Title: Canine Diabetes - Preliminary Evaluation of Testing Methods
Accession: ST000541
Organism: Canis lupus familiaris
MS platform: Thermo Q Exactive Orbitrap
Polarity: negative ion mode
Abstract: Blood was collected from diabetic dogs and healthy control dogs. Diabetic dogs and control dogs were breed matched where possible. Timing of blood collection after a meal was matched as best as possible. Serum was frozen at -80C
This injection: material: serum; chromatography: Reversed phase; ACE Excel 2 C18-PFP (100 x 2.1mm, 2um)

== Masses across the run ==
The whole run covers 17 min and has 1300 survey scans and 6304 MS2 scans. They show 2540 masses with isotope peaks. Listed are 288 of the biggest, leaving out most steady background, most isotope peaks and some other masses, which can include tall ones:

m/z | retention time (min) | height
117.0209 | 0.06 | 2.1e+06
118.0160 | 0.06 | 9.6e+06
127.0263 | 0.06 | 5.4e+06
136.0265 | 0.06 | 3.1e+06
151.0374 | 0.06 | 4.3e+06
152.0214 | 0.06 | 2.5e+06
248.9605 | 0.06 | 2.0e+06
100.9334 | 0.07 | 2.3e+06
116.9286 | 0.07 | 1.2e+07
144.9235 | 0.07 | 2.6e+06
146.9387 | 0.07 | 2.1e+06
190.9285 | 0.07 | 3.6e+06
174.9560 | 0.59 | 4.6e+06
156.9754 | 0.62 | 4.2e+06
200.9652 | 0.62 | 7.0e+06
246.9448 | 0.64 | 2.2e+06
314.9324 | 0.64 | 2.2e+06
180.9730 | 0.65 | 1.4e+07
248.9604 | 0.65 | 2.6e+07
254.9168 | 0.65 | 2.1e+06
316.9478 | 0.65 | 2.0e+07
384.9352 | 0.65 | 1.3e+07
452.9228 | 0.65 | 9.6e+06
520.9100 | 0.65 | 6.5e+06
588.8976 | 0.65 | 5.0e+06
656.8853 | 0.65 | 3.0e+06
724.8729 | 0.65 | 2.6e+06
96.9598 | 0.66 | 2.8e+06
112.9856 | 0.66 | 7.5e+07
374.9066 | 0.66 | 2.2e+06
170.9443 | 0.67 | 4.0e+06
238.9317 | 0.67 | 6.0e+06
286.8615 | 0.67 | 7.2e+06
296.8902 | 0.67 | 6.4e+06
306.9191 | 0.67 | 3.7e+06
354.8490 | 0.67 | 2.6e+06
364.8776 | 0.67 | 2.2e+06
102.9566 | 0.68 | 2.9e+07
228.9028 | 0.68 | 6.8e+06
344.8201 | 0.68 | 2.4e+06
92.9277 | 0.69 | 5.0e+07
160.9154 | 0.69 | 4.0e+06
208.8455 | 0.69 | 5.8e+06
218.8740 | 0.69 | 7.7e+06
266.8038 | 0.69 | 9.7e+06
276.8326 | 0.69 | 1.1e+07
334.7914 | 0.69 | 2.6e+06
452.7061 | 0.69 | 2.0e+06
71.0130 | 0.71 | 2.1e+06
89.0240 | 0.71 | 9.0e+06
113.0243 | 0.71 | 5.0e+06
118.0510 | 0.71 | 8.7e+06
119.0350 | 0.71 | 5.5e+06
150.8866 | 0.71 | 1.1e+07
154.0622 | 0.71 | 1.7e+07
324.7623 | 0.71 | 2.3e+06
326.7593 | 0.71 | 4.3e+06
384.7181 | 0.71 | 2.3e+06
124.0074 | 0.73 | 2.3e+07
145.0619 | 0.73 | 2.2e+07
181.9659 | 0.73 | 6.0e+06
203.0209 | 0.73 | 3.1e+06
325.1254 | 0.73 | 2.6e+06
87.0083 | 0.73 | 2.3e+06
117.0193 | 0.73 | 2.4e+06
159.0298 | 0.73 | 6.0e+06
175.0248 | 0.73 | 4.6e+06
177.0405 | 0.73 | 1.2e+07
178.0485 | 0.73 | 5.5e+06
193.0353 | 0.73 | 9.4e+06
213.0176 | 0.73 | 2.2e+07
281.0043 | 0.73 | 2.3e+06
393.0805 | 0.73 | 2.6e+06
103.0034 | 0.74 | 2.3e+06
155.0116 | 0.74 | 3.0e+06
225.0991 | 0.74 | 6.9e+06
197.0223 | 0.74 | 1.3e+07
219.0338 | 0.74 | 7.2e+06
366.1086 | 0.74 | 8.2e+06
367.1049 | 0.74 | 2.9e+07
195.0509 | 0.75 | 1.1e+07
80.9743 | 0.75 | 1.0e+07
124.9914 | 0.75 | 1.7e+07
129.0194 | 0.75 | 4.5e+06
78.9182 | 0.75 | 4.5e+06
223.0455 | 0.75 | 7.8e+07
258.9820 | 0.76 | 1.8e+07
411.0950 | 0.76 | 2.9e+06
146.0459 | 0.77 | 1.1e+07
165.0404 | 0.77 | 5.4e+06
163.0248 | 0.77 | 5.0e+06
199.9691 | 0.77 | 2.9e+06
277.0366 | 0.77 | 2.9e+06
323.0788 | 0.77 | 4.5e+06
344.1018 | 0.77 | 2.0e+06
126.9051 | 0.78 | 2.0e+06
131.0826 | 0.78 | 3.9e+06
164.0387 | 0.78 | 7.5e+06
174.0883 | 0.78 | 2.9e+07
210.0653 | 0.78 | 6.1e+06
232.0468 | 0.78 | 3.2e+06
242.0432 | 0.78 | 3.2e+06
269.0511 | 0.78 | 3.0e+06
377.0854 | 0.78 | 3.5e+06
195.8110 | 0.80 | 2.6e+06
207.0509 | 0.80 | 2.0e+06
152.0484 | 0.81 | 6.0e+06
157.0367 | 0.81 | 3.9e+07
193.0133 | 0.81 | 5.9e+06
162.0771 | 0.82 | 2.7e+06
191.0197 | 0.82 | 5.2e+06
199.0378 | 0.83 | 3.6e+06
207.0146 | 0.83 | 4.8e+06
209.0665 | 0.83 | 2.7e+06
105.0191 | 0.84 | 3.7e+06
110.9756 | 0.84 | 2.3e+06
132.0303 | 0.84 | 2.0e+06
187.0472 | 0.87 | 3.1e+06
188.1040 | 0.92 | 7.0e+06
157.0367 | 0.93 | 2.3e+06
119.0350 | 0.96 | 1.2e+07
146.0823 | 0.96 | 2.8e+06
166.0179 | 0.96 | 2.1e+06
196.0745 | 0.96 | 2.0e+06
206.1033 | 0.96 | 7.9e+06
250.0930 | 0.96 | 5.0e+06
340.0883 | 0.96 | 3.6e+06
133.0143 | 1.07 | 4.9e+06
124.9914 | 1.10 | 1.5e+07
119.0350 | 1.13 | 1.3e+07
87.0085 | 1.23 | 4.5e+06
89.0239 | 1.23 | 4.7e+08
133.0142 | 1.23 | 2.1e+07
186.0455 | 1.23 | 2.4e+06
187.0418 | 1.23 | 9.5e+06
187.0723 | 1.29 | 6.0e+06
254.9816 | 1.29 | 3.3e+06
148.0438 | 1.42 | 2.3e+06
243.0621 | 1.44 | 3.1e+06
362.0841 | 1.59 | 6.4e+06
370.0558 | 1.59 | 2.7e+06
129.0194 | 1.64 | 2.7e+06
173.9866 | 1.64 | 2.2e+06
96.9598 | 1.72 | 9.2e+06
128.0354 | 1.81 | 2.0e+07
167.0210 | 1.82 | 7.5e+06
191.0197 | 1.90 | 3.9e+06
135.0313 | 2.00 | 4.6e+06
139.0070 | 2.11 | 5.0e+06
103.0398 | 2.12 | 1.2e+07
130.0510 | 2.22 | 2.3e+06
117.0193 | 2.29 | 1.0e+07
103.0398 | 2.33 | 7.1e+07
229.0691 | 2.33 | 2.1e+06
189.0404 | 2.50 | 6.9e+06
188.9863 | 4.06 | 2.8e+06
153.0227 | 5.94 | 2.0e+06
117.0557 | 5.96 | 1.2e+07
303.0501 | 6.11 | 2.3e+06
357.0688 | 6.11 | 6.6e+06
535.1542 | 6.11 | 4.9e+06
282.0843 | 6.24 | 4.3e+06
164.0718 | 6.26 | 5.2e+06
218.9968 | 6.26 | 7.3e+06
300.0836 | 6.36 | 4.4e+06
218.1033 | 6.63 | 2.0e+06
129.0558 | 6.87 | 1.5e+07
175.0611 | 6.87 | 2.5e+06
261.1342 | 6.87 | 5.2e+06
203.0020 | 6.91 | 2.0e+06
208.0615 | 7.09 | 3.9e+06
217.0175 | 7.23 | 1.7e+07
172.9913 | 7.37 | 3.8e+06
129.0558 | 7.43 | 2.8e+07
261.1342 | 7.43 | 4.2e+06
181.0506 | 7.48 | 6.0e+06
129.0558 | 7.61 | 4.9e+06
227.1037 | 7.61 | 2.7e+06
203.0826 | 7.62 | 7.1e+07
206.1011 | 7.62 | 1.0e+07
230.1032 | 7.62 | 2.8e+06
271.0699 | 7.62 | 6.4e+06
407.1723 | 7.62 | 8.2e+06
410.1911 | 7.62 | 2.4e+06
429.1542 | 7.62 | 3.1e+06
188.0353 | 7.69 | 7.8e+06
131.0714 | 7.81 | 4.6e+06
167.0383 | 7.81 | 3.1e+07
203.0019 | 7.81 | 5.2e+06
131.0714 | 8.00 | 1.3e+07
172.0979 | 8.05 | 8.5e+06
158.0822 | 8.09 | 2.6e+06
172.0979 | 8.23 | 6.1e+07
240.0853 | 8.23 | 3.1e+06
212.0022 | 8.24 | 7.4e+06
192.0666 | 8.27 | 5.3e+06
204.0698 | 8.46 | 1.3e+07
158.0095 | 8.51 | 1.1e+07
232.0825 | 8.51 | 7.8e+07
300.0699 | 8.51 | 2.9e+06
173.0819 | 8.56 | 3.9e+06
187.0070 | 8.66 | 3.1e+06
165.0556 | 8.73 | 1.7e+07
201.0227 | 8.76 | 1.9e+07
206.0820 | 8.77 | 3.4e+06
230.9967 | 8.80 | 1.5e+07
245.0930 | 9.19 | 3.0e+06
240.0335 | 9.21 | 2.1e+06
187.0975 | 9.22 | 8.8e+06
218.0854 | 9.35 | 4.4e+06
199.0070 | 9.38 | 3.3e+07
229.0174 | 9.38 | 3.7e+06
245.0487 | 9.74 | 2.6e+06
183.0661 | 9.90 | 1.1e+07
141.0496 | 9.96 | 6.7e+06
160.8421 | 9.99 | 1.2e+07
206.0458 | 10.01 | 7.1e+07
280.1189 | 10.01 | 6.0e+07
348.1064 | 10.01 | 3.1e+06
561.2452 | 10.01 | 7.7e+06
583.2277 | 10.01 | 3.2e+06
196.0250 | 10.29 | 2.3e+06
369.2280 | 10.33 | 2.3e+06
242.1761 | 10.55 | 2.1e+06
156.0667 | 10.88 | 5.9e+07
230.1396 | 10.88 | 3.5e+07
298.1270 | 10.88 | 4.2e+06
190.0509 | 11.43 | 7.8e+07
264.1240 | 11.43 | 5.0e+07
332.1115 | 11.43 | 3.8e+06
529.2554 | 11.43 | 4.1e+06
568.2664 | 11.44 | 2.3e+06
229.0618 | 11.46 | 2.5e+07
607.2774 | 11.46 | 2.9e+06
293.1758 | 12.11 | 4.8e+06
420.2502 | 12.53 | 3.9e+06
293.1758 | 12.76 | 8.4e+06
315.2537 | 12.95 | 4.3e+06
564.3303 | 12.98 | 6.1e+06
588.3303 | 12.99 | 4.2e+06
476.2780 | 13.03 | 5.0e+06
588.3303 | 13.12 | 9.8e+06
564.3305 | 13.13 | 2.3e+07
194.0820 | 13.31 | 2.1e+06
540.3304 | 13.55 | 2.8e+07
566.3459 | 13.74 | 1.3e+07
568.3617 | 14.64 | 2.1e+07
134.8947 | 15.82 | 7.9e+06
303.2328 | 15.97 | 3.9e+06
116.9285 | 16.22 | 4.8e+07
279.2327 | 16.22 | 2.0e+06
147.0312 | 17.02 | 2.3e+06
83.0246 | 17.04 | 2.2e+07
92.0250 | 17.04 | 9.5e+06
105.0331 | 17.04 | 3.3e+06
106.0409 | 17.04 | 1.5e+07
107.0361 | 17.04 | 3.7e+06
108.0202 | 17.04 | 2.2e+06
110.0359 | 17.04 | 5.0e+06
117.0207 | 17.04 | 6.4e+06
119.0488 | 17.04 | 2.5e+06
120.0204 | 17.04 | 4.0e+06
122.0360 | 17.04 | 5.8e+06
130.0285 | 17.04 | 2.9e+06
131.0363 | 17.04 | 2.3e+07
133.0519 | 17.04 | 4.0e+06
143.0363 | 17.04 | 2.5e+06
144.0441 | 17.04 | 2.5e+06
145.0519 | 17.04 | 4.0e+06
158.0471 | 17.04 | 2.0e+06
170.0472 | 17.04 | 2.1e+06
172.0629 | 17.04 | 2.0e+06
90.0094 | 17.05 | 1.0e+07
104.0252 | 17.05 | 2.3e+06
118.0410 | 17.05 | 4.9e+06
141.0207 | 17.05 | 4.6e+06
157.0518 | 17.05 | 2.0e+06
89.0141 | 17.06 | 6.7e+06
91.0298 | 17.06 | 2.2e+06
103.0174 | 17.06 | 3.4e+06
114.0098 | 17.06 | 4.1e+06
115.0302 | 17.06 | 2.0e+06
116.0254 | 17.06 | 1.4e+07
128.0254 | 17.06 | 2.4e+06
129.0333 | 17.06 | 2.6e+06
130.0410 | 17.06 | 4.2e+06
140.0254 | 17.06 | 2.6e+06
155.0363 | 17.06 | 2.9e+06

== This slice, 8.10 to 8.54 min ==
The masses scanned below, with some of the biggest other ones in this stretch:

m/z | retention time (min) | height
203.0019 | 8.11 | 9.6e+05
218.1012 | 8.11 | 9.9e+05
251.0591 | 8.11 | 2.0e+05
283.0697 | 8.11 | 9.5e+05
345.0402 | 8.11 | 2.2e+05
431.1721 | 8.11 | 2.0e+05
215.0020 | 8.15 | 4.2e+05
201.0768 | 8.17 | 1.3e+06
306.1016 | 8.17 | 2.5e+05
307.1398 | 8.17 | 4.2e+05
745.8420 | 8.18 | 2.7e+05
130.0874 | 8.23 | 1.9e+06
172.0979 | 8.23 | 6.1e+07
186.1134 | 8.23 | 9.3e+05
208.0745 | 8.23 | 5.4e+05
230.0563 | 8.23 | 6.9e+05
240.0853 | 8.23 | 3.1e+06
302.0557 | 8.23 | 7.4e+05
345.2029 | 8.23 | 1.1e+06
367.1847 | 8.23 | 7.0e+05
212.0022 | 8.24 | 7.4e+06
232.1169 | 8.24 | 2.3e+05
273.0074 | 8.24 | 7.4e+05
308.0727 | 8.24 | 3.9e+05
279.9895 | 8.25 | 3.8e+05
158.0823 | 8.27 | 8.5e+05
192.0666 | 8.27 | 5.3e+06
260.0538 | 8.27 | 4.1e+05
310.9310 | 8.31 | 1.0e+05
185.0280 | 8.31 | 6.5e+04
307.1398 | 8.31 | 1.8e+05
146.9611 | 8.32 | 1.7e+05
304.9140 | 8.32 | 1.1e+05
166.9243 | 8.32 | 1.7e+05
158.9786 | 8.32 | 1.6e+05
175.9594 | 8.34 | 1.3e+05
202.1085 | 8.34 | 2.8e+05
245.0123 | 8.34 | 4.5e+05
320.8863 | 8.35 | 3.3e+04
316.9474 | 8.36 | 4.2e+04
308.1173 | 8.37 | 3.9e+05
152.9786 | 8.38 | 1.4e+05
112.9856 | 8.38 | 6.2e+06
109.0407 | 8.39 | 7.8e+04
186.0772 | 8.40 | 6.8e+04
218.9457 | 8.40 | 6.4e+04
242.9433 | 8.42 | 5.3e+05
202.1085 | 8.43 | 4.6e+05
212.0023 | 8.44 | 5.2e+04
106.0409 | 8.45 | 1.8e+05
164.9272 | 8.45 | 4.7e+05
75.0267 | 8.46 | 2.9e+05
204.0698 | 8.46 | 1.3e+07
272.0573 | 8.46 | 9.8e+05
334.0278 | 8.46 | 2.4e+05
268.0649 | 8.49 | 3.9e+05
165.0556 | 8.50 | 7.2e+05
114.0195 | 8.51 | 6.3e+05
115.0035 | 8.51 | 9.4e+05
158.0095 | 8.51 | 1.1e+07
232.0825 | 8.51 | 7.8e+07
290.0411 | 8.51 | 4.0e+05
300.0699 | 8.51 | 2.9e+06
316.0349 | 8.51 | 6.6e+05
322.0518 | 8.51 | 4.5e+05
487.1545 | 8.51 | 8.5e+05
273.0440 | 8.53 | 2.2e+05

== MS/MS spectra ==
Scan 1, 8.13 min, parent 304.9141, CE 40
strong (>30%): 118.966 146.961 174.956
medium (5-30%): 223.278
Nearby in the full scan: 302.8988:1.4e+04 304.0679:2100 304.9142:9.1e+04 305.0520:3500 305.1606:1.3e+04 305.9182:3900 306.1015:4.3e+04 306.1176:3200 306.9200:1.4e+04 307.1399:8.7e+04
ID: Likely inorganic or metal-containing ion. Confidence 0.80.

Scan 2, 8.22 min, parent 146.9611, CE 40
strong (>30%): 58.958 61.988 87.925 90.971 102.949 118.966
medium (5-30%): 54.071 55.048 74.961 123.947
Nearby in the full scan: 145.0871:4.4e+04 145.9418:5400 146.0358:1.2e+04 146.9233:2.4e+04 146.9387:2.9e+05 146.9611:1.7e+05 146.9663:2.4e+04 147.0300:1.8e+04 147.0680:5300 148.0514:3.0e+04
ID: Likely inorganic or metal-containing ion. Confidence 0.80. The spectrum may be mixed.

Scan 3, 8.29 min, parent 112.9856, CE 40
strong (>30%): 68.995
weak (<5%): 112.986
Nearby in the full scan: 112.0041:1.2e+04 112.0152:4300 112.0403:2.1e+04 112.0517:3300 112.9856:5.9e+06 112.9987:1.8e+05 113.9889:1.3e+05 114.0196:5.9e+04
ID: Likely Trifluoroacetic acid, O=C(O)C(F)(F)F (C2HF3O2, [M-H]-). Confidence 0.81. Likely class: Carboxylic acids and derivatives.
Chance of each structure for C2HF3O2 [M-H]-:
- Trifluoroacetic acid, O=C(O)C(F)(F)F (81%)
- none of these (19%)
Peak formulas, by exact mass:
- 112.986 C2F3O2- (precursor)
- 68.995 CF3-

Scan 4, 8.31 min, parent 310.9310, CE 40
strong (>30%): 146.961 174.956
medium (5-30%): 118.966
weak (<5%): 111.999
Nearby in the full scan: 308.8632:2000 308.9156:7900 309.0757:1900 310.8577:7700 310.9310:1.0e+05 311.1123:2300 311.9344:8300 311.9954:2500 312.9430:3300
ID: Likely inorganic or metal-containing ion. This scan alone may not settle the call. Confidence 0.78.

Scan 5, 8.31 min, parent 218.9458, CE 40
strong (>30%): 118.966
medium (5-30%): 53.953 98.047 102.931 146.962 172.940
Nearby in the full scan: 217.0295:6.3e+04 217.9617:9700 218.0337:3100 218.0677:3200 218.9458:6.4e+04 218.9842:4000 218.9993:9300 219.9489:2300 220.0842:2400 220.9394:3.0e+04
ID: Likely inorganic or metal-containing ion. Confidence 0.80.

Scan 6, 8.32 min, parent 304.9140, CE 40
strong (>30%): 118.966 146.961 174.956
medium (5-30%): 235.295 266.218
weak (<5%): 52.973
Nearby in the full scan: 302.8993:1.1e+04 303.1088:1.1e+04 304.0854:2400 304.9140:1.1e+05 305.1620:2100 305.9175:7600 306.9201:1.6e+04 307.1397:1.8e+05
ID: Likely inorganic or metal-containing ion. Confidence 0.80.

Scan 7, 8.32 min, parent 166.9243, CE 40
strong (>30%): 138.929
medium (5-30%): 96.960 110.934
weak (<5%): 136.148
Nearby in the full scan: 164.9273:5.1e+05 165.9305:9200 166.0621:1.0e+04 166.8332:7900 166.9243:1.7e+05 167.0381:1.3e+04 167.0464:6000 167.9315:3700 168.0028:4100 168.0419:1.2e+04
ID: Likely inorganic or metal-containing ion. Confidence 0.80.

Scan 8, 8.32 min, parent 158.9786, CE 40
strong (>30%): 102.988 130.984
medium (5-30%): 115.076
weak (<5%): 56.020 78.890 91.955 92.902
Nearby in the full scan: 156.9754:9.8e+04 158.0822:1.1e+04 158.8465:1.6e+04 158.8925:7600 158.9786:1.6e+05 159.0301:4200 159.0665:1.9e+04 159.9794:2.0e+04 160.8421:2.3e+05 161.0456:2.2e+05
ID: Reads as magnesium adduct ion (MgC3H3O6-). Confidence 0.86.

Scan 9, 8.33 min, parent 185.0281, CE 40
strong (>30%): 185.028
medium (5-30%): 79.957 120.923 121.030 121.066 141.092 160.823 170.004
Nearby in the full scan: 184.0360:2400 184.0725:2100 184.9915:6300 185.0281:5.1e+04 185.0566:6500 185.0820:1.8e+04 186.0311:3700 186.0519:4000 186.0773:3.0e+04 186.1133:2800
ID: C8H9O3S-; most likely C8H10O3S as [M-H]-. No structure assigned. Confidence 0.85. Likely class: Benzene and substituted derivatives.
Chance of each structure for C8H10O3S [M-H]-:
- 2-ethylbenzenesulfonic acid, CCc1ccccc1S(=O)(=O)O (38%)
- 4-ethylphenylsulfonic acid, CCc1ccc(S(=O)(=O)O)cc1 (13%)
- none of these (49%)
Peak formulas, by exact mass:
- 185.028 C8H9O3S- (precursor)
- 170.004 C7H6O3S-•
- 121.066 C8H9O-
- 121.030 C7H5O2-

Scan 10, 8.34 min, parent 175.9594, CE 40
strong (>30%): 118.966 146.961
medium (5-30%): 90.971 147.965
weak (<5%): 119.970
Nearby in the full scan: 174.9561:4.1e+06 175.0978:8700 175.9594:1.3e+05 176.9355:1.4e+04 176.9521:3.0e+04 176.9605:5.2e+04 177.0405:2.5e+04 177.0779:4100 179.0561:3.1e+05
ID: Likely inorganic or metal-containing ion. Confidence 0.80.

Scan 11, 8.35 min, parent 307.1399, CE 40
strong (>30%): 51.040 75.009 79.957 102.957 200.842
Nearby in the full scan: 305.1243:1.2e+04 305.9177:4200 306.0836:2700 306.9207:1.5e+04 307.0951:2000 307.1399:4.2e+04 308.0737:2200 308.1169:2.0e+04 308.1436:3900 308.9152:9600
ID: Ion formula C13H23O8-; adduct and structure open. This ion alone may not settle the call. Some main peaks are unassigned, so the spectrum may be mixed.

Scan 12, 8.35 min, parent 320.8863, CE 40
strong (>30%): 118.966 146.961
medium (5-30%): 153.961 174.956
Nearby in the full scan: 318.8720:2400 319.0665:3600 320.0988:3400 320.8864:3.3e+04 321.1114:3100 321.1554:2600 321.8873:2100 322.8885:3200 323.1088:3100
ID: Likely inorganic or metal-containing ion. This scan alone may not settle the call. Confidence 0.78.

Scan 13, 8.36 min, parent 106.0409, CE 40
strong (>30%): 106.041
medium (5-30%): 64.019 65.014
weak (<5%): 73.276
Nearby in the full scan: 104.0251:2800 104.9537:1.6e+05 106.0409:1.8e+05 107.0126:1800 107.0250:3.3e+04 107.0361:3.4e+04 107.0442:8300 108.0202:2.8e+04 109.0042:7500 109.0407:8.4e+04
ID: C5H4N3-; most likely C5H5N3 as [M-H]-. No structure assigned. This scan alone may not settle the call. Confidence 0.92.
Peak formulas, by exact mass:
- 106.041 C5H4N3- (precursor)
- 65.014 C3HN2-
- 64.019 C4H2N-

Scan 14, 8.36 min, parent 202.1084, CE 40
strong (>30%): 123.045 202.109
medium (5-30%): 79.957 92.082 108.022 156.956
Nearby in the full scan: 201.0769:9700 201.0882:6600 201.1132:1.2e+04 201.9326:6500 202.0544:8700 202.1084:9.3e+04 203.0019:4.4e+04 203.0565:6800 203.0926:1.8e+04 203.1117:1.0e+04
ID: Best ion formula, uncertain: C9H16NO4-. Confidence 0.89.
Peak formulas, by exact mass:
- 202.109 C9H16NO4- (precursor)
- 123.045 C7H7O2-
- 108.022 C6H4O2-•

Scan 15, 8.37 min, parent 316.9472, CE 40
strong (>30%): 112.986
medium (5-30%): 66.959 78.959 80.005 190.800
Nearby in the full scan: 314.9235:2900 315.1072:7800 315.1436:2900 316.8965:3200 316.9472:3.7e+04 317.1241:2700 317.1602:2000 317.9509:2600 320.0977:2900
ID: Likely inorganic or metal-containing ion. Confidence 0.65.

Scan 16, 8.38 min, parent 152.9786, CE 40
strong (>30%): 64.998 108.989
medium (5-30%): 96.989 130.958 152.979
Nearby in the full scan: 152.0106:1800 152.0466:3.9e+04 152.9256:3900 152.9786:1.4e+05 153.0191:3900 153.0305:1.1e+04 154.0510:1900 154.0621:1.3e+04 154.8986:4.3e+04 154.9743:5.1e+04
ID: Likely inorganic or metal-containing ion. Confidence 0.80.

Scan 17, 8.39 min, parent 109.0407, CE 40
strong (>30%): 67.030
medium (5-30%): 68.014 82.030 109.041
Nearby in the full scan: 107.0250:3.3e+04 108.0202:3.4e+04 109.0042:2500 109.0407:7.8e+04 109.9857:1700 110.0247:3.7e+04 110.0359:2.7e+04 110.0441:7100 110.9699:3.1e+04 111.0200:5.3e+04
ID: C5H5N2O-; most likely C5H6N2O as [M-H]-. No structure assigned. Confidence 0.98.
Chance of each structure for C5H6N2O [M-H]-:
- N-[(Z)-2-cyanoethenyl]acetamide, CC(=O)NC=CC#N (43%)
- N-(1-cyanoethenyl)acetamide, C=C(C#N)NC(C)=O (8%)
- none of these (49%)
Peak formulas, by exact mass:
- 109.041 C5H5N2O- (precursor)
- 82.030 C4H4NO-
- 68.014 C3H2NO-
- 67.030 C3H3N2-

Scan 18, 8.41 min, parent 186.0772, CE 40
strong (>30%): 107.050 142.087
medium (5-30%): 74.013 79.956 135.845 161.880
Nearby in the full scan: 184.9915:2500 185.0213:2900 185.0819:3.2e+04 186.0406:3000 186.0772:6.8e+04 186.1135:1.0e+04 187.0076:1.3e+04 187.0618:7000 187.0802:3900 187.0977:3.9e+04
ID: C8H12NO4-; most likely C8H13NO4 as [M-H]-. No structure assigned. Confidence 0.72.
Peak formulas, by exact mass:
- 142.087 C7H12NO2-
- 107.050 C7H7O-

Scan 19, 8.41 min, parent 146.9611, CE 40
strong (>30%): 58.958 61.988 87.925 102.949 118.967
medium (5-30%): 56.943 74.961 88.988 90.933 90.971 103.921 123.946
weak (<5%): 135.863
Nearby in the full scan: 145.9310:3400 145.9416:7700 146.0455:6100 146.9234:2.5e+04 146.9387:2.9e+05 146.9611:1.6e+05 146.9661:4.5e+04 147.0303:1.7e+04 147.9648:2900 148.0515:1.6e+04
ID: Likely inorganic or metal-containing ion. Confidence 0.80. The spectrum may be mixed.

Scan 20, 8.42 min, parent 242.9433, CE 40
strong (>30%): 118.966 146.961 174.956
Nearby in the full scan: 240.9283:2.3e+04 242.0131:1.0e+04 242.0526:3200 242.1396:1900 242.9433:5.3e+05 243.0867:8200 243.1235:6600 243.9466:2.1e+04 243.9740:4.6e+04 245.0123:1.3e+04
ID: Likely inorganic or metal-containing ion. Confidence 0.80.

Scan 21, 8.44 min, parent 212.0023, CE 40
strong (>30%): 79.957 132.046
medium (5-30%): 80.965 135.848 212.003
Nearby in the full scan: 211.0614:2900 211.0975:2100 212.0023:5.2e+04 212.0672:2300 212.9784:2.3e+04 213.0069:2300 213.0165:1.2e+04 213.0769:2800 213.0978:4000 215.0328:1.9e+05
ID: [M-H]- of C8H7NO4S; best candidate, uncertain: Indoxyl sulfate, O=S(=O)(O)Oc1c[nH]c2ccccc12. Confidence 0.64. Likely class: Organic sulfuric acids and derivatives.
Chance of each structure for C8H7NO4S [M-H]-:
- Indoxyl sulfate, O=S(=O)(O)Oc1c[nH]c2ccccc12 (64%)
- O=S(=O)(O)Oc1ccc2[nH]ccc2c1 (in silico) (3%)
- none of these (33%)
Peak formulas, by exact mass:
- 212.003 C8H6NO4S- (precursor)
- 132.046 C8H6NO-
- 80.965 HO3S-

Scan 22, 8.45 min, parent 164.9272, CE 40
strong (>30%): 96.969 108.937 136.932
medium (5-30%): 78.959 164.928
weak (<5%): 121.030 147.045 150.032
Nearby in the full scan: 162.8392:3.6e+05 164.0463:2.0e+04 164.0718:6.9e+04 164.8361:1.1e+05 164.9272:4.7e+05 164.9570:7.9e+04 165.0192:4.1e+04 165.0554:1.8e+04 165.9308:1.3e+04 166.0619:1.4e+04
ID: Likely inorganic or metal-containing ion. Confidence 0.80.

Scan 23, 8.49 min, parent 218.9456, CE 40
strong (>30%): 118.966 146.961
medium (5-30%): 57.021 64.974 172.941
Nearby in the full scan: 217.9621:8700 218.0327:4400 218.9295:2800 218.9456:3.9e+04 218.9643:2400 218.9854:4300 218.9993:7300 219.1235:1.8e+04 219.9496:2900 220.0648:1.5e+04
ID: Likely inorganic or metal-containing ion. Confidence 0.65.

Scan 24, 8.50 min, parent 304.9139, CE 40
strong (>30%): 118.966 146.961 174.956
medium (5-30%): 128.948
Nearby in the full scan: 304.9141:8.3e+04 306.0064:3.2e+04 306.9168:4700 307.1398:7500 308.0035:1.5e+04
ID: Likely inorganic or metal-containing ion. Confidence 0.80.

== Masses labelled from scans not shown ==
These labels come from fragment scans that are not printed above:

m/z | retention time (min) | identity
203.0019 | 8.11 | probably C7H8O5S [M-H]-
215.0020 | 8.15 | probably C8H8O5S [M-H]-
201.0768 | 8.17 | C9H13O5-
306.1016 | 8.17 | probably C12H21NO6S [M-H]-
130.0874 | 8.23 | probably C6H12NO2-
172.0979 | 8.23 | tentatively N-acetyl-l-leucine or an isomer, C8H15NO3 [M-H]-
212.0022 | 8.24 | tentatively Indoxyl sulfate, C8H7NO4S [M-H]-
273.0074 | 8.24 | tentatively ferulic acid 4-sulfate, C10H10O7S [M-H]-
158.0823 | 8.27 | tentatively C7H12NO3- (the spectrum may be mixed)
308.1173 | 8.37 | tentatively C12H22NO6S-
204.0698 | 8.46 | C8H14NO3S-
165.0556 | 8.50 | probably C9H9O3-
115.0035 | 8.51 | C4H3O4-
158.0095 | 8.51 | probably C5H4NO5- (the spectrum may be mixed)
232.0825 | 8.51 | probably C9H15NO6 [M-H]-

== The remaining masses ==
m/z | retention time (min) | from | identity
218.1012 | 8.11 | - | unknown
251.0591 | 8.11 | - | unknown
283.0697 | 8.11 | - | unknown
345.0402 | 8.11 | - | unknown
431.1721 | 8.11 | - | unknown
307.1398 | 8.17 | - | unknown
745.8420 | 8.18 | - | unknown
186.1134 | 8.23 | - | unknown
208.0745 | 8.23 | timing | probably [M+Cl]- of the molecule that gives 172.0979 (tentatively N-acetyl-l-leucine or an isomer)
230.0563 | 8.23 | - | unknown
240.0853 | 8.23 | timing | probably [M-H+HCOONa]- of the molecule that gives 172.0979 (tentatively N-acetyl-l-leucine or an isomer)
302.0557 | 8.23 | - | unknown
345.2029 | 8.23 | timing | probably [2M-H]- of the molecule that gives 172.0979 (tentatively N-acetyl-l-leucine or an isomer)
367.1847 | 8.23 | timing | probably [2M+Na-2H]- of the molecule that gives 172.0979 (tentatively N-acetyl-l-leucine or an isomer)
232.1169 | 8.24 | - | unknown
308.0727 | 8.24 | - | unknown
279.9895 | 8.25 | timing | probably [M-H+HCOONa]- of the molecule that gives 212.0022 (tentatively Indoxyl sulfate)
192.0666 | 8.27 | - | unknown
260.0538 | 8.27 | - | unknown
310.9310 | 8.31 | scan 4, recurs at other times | probably an inorganic or metal-containing ion (perhaps background, or a peak's tail)
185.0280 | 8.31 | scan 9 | probably C8H10O3S [M-H]-
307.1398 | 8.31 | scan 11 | probably C13H23O8- (the spectrum may be mixed)
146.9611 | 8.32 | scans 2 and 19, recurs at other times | probably an inorganic or metal-containing ion (perhaps background, or a peak's tail)
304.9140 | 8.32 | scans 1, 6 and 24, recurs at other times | probably an inorganic or metal-containing ion (perhaps background, or a peak's tail)
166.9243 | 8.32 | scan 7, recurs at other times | probably an inorganic or metal-containing ion (perhaps background, or a peak's tail)
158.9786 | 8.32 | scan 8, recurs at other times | probably a magnesium adduct ion (perhaps background, or a peak's tail)
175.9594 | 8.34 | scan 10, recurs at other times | probably an inorganic or metal-containing ion (perhaps background, or a peak's tail)
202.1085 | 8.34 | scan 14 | tentatively C9H16NO4-
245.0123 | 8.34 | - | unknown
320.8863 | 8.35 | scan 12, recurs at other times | probably an inorganic or metal-containing ion (perhaps background, or a peak's tail)
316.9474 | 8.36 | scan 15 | probably an inorganic or metal-containing ion
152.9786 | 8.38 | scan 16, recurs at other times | probably an inorganic or metal-containing ion (perhaps background, or a peak's tail)
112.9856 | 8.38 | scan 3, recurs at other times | likely Trifluoroacetic acid, C2HF3O2 [M-H]-, usually a lab contaminant (perhaps background, or a peak's tail)
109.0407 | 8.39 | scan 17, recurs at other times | probably C5H6N2O [M-H]- (perhaps background, or a peak's tail)
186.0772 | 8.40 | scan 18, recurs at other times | probably C8H13NO4 [M-H]- (perhaps background, or a peak's tail)
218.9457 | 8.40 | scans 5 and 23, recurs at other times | probably an inorganic or metal-containing ion (perhaps background, or a peak's tail)
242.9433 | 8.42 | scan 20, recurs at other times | probably an inorganic or metal-containing ion (perhaps background, or a peak's tail)
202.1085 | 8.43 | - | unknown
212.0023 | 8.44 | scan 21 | tentatively Indoxyl sulfate, C8H7NO4S [M-H]-
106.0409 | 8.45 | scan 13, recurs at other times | probably C5H5N3 [M-H]- (perhaps background, or a peak's tail)
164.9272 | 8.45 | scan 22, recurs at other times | probably an inorganic or metal-containing ion (perhaps background, or a peak's tail)
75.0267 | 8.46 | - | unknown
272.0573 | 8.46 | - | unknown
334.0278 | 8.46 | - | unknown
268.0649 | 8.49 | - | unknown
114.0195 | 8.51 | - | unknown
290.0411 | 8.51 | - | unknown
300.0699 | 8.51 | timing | probably [M-H+HCOONa]- of the molecule that gives 232.0825 (C9H15NO6)
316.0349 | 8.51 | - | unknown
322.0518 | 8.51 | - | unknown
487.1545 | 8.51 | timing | probably [2M+Na-2H]- of the molecule that gives 232.0825 (C9H15NO6)
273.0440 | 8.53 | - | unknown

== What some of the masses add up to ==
- At 8.23 min, 5 masses probably come from one molecule, tentatively N-acetyl-l-leucine or an isomer (C8H15NO3): 172.0979 [M-H]-, 208.0745 [M+Cl]-, 240.0853 [M-H+HCOONa]-, 345.2029 [2M-H]- and 367.1847 [2M+Na-2H]-.
- At 8.24 min, 2 masses probably come from one molecule, tentatively Indoxyl sulfate (C8H7NO4S): 212.0022 [M-H]- and 279.9895 [M-H+HCOONa]-.
- At 8.51 min, 3 masses probably come from one molecule, C9H15NO6: 232.0825 [M-H]-, 300.0699 [M-H+HCOONa]- and 487.1545 [2M+Na-2H]-.